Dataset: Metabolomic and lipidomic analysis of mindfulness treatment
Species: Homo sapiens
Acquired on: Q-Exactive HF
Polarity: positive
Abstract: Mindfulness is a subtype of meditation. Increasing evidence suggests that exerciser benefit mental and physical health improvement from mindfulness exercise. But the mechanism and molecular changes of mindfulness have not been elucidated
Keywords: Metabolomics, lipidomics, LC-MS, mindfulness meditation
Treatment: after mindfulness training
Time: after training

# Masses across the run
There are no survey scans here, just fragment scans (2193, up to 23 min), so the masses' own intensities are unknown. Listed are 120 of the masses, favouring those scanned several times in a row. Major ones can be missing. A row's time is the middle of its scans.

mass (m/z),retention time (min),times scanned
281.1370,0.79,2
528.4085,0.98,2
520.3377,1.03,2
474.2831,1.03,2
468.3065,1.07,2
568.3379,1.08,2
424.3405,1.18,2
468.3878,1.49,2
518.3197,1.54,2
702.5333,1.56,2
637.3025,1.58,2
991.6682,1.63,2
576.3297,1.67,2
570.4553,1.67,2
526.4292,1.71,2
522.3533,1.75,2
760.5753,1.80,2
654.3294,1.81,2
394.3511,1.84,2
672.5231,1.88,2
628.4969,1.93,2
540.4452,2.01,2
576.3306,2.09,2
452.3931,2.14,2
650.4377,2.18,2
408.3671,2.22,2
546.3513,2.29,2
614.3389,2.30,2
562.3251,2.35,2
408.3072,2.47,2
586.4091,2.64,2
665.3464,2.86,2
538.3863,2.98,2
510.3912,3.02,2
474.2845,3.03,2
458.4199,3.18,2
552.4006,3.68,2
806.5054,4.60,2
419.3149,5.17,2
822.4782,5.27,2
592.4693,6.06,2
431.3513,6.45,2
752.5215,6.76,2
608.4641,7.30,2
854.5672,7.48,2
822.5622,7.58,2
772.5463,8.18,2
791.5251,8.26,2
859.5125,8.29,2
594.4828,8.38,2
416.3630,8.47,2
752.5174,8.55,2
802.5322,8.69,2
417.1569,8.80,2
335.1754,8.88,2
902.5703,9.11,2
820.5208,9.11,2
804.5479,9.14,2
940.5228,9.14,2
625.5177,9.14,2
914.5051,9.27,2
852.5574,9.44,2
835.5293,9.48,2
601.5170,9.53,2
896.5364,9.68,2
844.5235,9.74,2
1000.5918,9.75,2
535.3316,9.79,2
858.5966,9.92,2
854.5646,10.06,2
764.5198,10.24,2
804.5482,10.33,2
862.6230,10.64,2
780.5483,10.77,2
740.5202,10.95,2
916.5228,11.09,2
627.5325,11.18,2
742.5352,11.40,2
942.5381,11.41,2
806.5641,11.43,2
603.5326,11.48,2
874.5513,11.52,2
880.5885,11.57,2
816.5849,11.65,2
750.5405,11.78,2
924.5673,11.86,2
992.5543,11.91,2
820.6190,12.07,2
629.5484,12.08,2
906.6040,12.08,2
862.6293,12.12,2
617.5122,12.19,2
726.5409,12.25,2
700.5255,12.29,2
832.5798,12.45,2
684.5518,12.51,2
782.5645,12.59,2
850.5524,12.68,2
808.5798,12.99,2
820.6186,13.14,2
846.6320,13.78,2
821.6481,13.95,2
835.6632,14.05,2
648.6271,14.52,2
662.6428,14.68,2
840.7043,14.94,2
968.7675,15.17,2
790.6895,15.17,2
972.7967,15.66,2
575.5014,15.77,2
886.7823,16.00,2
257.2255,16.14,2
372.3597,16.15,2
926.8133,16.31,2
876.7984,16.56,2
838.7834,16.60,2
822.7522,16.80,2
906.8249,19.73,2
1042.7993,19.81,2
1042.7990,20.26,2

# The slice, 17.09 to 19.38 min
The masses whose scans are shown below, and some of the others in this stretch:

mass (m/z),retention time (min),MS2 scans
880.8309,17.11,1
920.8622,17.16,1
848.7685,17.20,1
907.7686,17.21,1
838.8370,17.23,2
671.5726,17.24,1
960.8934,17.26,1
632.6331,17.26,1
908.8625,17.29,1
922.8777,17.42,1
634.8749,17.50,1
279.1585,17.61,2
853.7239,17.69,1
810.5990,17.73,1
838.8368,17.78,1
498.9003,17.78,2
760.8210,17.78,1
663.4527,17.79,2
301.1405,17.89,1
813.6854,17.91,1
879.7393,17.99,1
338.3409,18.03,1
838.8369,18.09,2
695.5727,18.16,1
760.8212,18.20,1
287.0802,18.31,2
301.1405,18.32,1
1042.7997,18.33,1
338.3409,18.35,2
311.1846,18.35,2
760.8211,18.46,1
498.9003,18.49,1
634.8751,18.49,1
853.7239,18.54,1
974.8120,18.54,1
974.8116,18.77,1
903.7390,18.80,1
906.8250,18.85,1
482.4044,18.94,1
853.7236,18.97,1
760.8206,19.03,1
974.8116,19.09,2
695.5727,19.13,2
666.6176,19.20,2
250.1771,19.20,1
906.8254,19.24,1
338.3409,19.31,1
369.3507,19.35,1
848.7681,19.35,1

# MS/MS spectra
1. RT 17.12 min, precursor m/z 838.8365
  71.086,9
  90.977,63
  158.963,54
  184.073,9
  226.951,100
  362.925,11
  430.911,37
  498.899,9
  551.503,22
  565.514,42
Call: Small ions: 71.086 C5H11+.

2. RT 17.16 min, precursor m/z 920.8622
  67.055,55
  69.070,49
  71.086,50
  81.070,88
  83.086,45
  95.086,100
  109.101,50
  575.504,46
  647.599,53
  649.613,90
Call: Lipid: TG 55:1 (C58H110O6, [M+NH4]+).
Fragment ions: 67.055 = C5H7+; 69.070 = C5H9+; 71.086 = C5H11+; 81.070 = C6H9+; 83.086 = C6H11+; 95.086 = C7H11+; 109.101 = C8H13+; 647.599 = C42H79O4+; 649.613 = C42H81O4+

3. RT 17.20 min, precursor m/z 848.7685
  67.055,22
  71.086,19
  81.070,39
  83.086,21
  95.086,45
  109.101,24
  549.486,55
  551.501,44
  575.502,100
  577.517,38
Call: triacylglycerol; TG 50:2; C53H98O6; [M+NH4]+.
Fragment ions: 67.055 = C5H7+; 71.086 = C5H11+; 81.070 = C6H9+; 83.086 = C6H11+; 95.086 = C7H11+; 109.101 = C8H13+; 549.486 = C35H65O4+; 575.502 = C37H67O4+; 577.517 = C37H69O4+

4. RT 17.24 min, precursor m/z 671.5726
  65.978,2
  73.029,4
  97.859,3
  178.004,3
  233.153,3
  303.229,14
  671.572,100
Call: A weak lead: CE 18:2, C45H76O2, [M+Na]+. This scan alone may not settle the call.
Fragment ions: 73.029 = C3H5O2+; 233.153 = C15H21O2+; 303.229 = C18H32NaO2+; 671.572 = C45H76NaO2+ precursor

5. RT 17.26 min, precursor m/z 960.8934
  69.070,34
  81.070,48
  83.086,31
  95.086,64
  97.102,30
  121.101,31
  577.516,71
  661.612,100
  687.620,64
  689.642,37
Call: Level 3: TG 58:2 | C61H114O6 | [M+NH4]+.
Fragment ions: 69.070 = C5H9+; 81.070 = C6H9+; 83.086 = C6H11+; 95.086 = C7H11+; 97.102 = C7H13+; 121.101 = C9H13+; 661.612 = C43H81O4+

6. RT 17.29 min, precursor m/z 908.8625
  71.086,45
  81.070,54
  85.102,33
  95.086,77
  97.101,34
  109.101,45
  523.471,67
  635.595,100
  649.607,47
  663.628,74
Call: Lipid: TG 54:0 (C57H110O6, [M+NH4]+). Sum composition; the individual chains are not resolved.
Fragment ions: 71.086 = C5H11+; 81.070 = C6H9+; 85.102 = C6H13+; 95.086 = C7H11+; 97.101 = C7H13+; 109.101 = C8H13+; 523.471 = C33H63O4+; 663.628 = C43H83O4+

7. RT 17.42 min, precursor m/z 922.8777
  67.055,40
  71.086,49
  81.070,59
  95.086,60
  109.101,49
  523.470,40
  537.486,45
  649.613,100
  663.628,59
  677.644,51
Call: Level 3: TG 55:0 | C58H112O6 | [M+NH4]+.
Fragment ions: 67.055 = C5H7+; 71.086 = C5H11+; 81.070 = C6H9+; 95.086 = C7H11+; 109.101 = C8H13+; 537.486 = C34H65O4+; 649.613 = C42H81O4+; 663.628 = C43H83O4+; 677.644 = C44H85O4+

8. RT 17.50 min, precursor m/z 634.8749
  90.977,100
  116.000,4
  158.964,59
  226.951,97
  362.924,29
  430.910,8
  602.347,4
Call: Likely salt cluster ion.

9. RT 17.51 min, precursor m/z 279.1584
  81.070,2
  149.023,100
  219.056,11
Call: [M+H]+ of C16H22O4; a weak lead is Dibutyl phthalate, CCCCOC(=O)c1ccccc1C(=O)OCCCC or something close to it. Class: Benzene and substituted derivatives.
Fragment ions: 149.023 = C8H5O3+

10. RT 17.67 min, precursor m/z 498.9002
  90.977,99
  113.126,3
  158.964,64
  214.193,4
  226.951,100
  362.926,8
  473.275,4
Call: Likely salt cluster ion.

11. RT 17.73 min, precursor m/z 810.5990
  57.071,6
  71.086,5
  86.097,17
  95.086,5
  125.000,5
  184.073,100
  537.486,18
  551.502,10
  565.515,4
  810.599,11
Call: Lipid: PC 38:4 (C46H84NO8P, [M+H]+).
Fragment ions: 57.071 = C4H9+; 71.086 = C5H11+; 86.097 = C5H12N+; 95.086 = C7H11+; 125.000 = C2H6O4P+; 184.073 = C5H15NO4P+; 551.502 = C35H67O4+; 810.599 = C46H85NO8P+ precursor

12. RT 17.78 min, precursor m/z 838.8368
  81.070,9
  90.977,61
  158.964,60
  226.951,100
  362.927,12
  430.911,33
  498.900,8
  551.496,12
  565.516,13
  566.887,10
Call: Small ions: 81.070 C6H9+.

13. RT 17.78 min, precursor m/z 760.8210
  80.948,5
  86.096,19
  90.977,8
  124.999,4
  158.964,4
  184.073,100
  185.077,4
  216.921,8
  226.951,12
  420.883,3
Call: Reads as salt cluster ion (C10H10O20ClNa12+).

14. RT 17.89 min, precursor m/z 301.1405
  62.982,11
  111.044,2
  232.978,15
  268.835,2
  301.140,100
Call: Best ion formula, uncertain: C16H22NaO4+.

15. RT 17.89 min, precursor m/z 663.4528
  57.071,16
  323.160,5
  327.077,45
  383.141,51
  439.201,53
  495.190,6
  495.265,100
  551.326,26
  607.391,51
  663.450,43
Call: Neutral losses: C4H8 to 607.391. Small ions: 57.071 C4H9+.

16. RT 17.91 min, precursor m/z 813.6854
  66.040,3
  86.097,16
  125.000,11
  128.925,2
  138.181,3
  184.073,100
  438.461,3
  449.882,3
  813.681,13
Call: [M+H]+ of SM 42:2;O2, C47H93N2O6P (rule-based lipid annotation).
Fragment ions: 86.097 = C5H12N+; 125.000 = C2H6O4P+; 184.073 = C5H15NO4P+; 813.681 = C47H94N2O6P+ precursor

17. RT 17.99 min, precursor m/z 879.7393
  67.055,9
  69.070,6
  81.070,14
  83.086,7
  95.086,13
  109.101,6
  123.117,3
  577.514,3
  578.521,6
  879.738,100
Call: Likely formula C55H100O6 ([M+Na]+, ion C55H100NaO6+). Class: Glycerolipids. This scan alone may not settle the call.
Fragment ions: 67.055 = C5H7+; 69.070 = C5H9+; 81.070 = C6H9+; 83.086 = C6H11+; 95.086 = C7H11+; 109.101 = C8H13+; 123.117 = C9H15+; 879.738 = C55H100NaO6+ precursor

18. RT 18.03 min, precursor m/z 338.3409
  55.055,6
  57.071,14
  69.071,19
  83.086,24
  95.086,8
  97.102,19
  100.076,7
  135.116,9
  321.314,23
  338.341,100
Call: [M+H]+ of FA 22:1 amide, C22H43NO; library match, given at the level the spectrum supports.
Fragment ions: 55.055 = C4H7+; 57.071 = C4H9+; 69.071 = C5H9+; 83.086 = C6H11+; 95.086 = C7H11+; 97.102 = C7H13+; 100.076 = C5H10NO+; 135.116 = C10H15+; 321.314 = C22H41O+ loss of NH3; 338.341 = C22H44NO+ precursor

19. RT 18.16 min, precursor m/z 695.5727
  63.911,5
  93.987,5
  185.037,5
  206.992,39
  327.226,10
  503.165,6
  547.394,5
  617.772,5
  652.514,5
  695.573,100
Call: The ion is C47H76NaO2+. This ion alone may not settle the call.

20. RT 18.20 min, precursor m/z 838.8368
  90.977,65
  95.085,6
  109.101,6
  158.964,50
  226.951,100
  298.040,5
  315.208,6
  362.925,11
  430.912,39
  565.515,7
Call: Small ions: 109.101 C8H13+, 95.085 C7H11+.

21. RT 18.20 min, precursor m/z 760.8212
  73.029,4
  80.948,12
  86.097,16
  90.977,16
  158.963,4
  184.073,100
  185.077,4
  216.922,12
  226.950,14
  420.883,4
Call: Reads as salt cluster ion (C10H10O20ClNa12+).

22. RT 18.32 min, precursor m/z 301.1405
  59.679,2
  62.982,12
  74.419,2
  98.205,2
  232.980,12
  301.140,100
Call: The ion is C16H22NaO4+. This ion alone may not settle the call.

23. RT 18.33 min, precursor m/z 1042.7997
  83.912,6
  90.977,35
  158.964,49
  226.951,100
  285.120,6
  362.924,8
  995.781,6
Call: Likely salt cluster ion.

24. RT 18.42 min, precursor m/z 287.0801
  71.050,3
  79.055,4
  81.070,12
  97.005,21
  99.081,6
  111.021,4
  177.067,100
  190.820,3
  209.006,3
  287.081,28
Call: [M+H]+ of C9H20O6P2; a weak lead is CCC1(COP(C)(=O)OC)COP(C)(=O)OC1 or something close to it. Class: Organooxygen compounds.
Ranked candidates for C9H20O6P2 [M+H]+: 45% CCC1(COP(C)(=O)OC)COP(C)(=O)OC1; 55% something else
Fragment ions: 81.070 = C6H9+; 97.005 = CH6O3P+; 99.081 = C6H11O+; 111.021 = C2H8O3P+; 177.067 = C7H14O3P+; 287.081 = C9H21O6P2+ precursor

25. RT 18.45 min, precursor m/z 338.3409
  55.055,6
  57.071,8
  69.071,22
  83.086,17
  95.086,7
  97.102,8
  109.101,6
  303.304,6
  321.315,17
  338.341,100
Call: The ion is C22H44NO+.
Fragment ions: 55.055 = C4H7+; 57.071 = C4H9+; 69.071 = C5H9+; 83.086 = C6H11+; 95.086 = C7H11+; 97.102 = C7H13+; 109.101 = C8H13+; 303.304 = C22H39+ loss of H2O + NH3; 321.315 = C22H41O+ loss of NH3; 338.341 = C22H44NO+ precursor

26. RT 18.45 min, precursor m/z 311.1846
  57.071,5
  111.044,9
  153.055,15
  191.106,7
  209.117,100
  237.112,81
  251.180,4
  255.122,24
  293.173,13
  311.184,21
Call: Likely formula C17H26O5 ([M+H]+, ion C17H27O5+).
Fragment ions: 57.071 = C4H9+; 111.044 = C6H7O2+; 153.055 = C8H9O3+; 191.106 = C12H15O2+; 209.117 = C12H17O3+; 237.112 = C13H17O4+ loss of C4H10O; 255.122 = C13H19O5+ loss of C4H8; 311.184 = C17H27O5+ precursor

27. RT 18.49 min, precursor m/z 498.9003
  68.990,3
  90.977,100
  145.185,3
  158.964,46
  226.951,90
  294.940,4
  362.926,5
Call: Likely salt cluster ion.

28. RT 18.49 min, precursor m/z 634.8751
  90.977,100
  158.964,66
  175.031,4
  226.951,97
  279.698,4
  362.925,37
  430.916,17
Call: Likely salt cluster ion.

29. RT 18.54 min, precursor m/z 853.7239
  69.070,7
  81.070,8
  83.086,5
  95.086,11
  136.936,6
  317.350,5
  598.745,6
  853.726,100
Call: Best ion formula, uncertain: C53H98NaO6+.
Fragment ions: 69.070 = C5H9+; 81.070 = C6H9+; 83.086 = C6H11+; 95.086 = C7H11+; 853.726 = C53H98NaO6+ precursor

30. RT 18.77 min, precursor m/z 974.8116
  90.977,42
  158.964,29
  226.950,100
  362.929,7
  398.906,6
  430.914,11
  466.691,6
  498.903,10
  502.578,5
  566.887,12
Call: Likely salt cluster ion.

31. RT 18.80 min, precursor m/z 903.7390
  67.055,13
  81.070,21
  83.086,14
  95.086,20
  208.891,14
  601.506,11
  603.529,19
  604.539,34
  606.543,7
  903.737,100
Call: Likely formula C57H100O6 ([M+Na]+, ion C57H100NaO6+).
Fragment ions: 67.055 = C5H7+; 81.070 = C6H9+; 83.086 = C6H11+; 95.086 = C7H11+; 903.737 = C57H100NaO6+ precursor

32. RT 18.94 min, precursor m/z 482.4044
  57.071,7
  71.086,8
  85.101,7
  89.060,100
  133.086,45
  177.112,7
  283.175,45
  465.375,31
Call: Likely formula C25H52O7 ([M+NH4]+, ion C25H56NO7+). Class: Organooxygen compounds.
Ranked candidates for C25H52O7 [M+NH4]+: 28% CCCCCCCCCCCCCOCCOCCOCCOCCOCCOCCO; 6% CCCCCCCCCCCC(C)OCCOCCOCCOCCOCCOCCO (in silico); 66% something else
Fragment ions: 57.071 = C4H9+; 71.086 = C5H11+; 85.101 = C6H13+; 283.175 = C12H27O7+

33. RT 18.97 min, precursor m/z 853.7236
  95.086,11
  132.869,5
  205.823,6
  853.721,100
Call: Best ion formula, uncertain: C53H98NaO6+.
Fragment ions: 95.086 = C7H11+; 853.721 = C53H98NaO6+ precursor

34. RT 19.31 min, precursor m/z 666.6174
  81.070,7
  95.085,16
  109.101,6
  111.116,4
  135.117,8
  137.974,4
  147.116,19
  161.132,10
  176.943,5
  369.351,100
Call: Level 3: CE 18:2 | C45H76O2 | [M+NH4]+.
Fragment ions: 81.070 = C6H9+; 95.085 = C7H11+; 109.101 = C8H13+; 111.116 = C8H15+; 135.117 = C10H15+; 147.116 = C11H15+; 161.132 = C12H17+; 369.351 = C27H45+

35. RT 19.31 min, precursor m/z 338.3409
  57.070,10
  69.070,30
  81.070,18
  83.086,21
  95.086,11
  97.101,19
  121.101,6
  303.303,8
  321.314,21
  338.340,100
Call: Lipid FA 22:1 amide (C22H43NO, [M+H]+); chains and positions are not fixed.
Fragment ions: 57.070 = C4H9+; 69.070 = C5H9+; 81.070 = C6H9+; 83.086 = C6H11+; 95.086 = C7H11+; 97.101 = C7H13+; 121.101 = C9H13+; 338.340 = C22H44NO+ precursor

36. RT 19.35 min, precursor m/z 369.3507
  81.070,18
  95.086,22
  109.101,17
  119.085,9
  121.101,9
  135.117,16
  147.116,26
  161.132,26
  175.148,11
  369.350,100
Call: The ion is C27H45+. Class: Steroids and steroid derivatives. May be an in-source fragment.
Fragment ions: 81.070 = C6H9+; 95.086 = C7H11+; 109.101 = C8H13+; 119.085 = C9H11+; 121.101 = C9H13+; 135.117 = C10H15+; 147.116 = C11H15+; 161.132 = C12H17+; 175.148 = C13H19+; 369.350 = C27H45+ precursor

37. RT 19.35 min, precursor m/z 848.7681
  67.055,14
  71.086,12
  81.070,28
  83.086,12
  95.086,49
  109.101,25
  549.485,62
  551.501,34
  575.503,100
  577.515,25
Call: Level 3: TG 50:2 | C53H98O6 | [M+NH4]+. Only the total of carbons and double bonds is known.
Fragment ions: 67.055 = C5H7+; 71.086 = C5H11+; 81.070 = C6H9+; 83.086 = C6H11+; 95.086 = C7H11+; 109.101 = C8H13+; 575.503 = C37H67O4+

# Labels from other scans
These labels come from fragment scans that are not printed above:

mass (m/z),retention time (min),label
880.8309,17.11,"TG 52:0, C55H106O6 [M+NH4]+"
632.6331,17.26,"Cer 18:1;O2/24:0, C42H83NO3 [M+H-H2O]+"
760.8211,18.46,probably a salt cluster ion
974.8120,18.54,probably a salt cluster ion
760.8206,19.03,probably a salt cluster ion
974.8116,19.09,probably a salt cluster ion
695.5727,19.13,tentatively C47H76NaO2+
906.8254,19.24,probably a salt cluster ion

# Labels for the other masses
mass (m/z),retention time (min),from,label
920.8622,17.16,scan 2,"TG 55:1, C58H110O6 [M+NH4]+"
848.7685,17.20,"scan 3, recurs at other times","TG 50:2, C53H98O6 [M+NH4]+ (perhaps background, or a peak's tail)"
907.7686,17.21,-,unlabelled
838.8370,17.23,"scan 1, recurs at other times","unlabelled (perhaps background, or a peak's tail)"
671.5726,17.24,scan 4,"tentatively CE 18:2, C45H76O2 [M+Na]+"
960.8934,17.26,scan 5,"TG 58:2, C61H114O6 [M+NH4]+"
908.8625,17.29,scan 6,"TG 54:0, C57H110O6 [M+NH4]+"
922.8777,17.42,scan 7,"TG 55:0, C58H112O6 [M+NH4]+"
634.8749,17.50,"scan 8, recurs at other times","probably a salt cluster ion (perhaps background, or a peak's tail)"
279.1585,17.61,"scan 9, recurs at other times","tentatively Dibutyl phthalate or an isomer, C16H22O4 [M+H]+, usually a lab contaminant (perhaps background, or a peak's tail)"
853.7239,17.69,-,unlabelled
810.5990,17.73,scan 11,"PC 38:4, C46H84NO8P [M+H]+"
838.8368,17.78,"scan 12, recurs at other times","unlabelled (perhaps background, or a peak's tail)"
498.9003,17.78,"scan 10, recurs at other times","probably a salt cluster ion (perhaps background, or a peak's tail)"
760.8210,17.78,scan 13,probably a salt cluster ion
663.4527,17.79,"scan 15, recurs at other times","unlabelled (perhaps background, or a peak's tail)"
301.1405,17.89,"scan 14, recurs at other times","tentatively C16H22NaO4+ (perhaps background, or a peak's tail)"
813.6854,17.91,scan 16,"SM 42:2;O2, C47H93N2O6P [M+H]+"
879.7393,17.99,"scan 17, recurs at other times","probably C55H100O6 [M+Na]+ (perhaps background, or a peak's tail)"
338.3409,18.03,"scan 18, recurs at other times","putatively FA 22:1 amide, C22H43NO [M+H]+, usually a lab contaminant (perhaps background, or a peak's tail)"
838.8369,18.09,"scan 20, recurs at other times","unlabelled (perhaps background, or a peak's tail)"
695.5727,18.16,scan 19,probably C47H76NaO2+
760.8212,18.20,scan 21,probably a salt cluster ion
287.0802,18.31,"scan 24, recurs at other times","tentatively CCC1(COP(C)(=O)OC)COP(C)(=O)OC1 or an isomer, C9H20O6P2 [M+H]+, usually a lab contaminant (perhaps background, or a peak's tail)"
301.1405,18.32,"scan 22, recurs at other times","probably C16H22NaO4+ (perhaps background, or a peak's tail)"
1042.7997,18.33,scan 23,probably a salt cluster ion
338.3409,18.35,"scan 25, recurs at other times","C22H44NO+ (perhaps background, or a peak's tail)"
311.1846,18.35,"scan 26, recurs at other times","probably C17H26O5 [M+H]+ (perhaps background, or a peak's tail)"
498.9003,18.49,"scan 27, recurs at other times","probably a salt cluster ion (perhaps background, or a peak's tail)"
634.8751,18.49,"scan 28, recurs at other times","probably a salt cluster ion (perhaps background, or a peak's tail)"
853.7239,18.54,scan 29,tentatively C53H98NaO6+
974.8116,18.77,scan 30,probably a salt cluster ion
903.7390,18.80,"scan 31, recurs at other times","probably C57H100O6 [M+Na]+ (perhaps background, or a peak's tail)"
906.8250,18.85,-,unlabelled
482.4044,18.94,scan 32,probably C25H52O7 [M+NH4]+
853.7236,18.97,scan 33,tentatively C53H98NaO6+
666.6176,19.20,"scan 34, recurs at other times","CE 18:2, C45H76O2 [M+NH4]+ (perhaps background, or a peak's tail)"
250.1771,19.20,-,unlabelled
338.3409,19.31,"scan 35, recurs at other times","FA 22:1 amide, C22H43NO [M+H]+, usually a lab contaminant (perhaps background, or a peak's tail)"
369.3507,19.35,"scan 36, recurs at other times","C27H45+ (perhaps background, or a peak's tail)"
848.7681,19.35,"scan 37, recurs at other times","TG 50:2, C53H98O6 [M+NH4]+ (perhaps background, or a peak's tail)"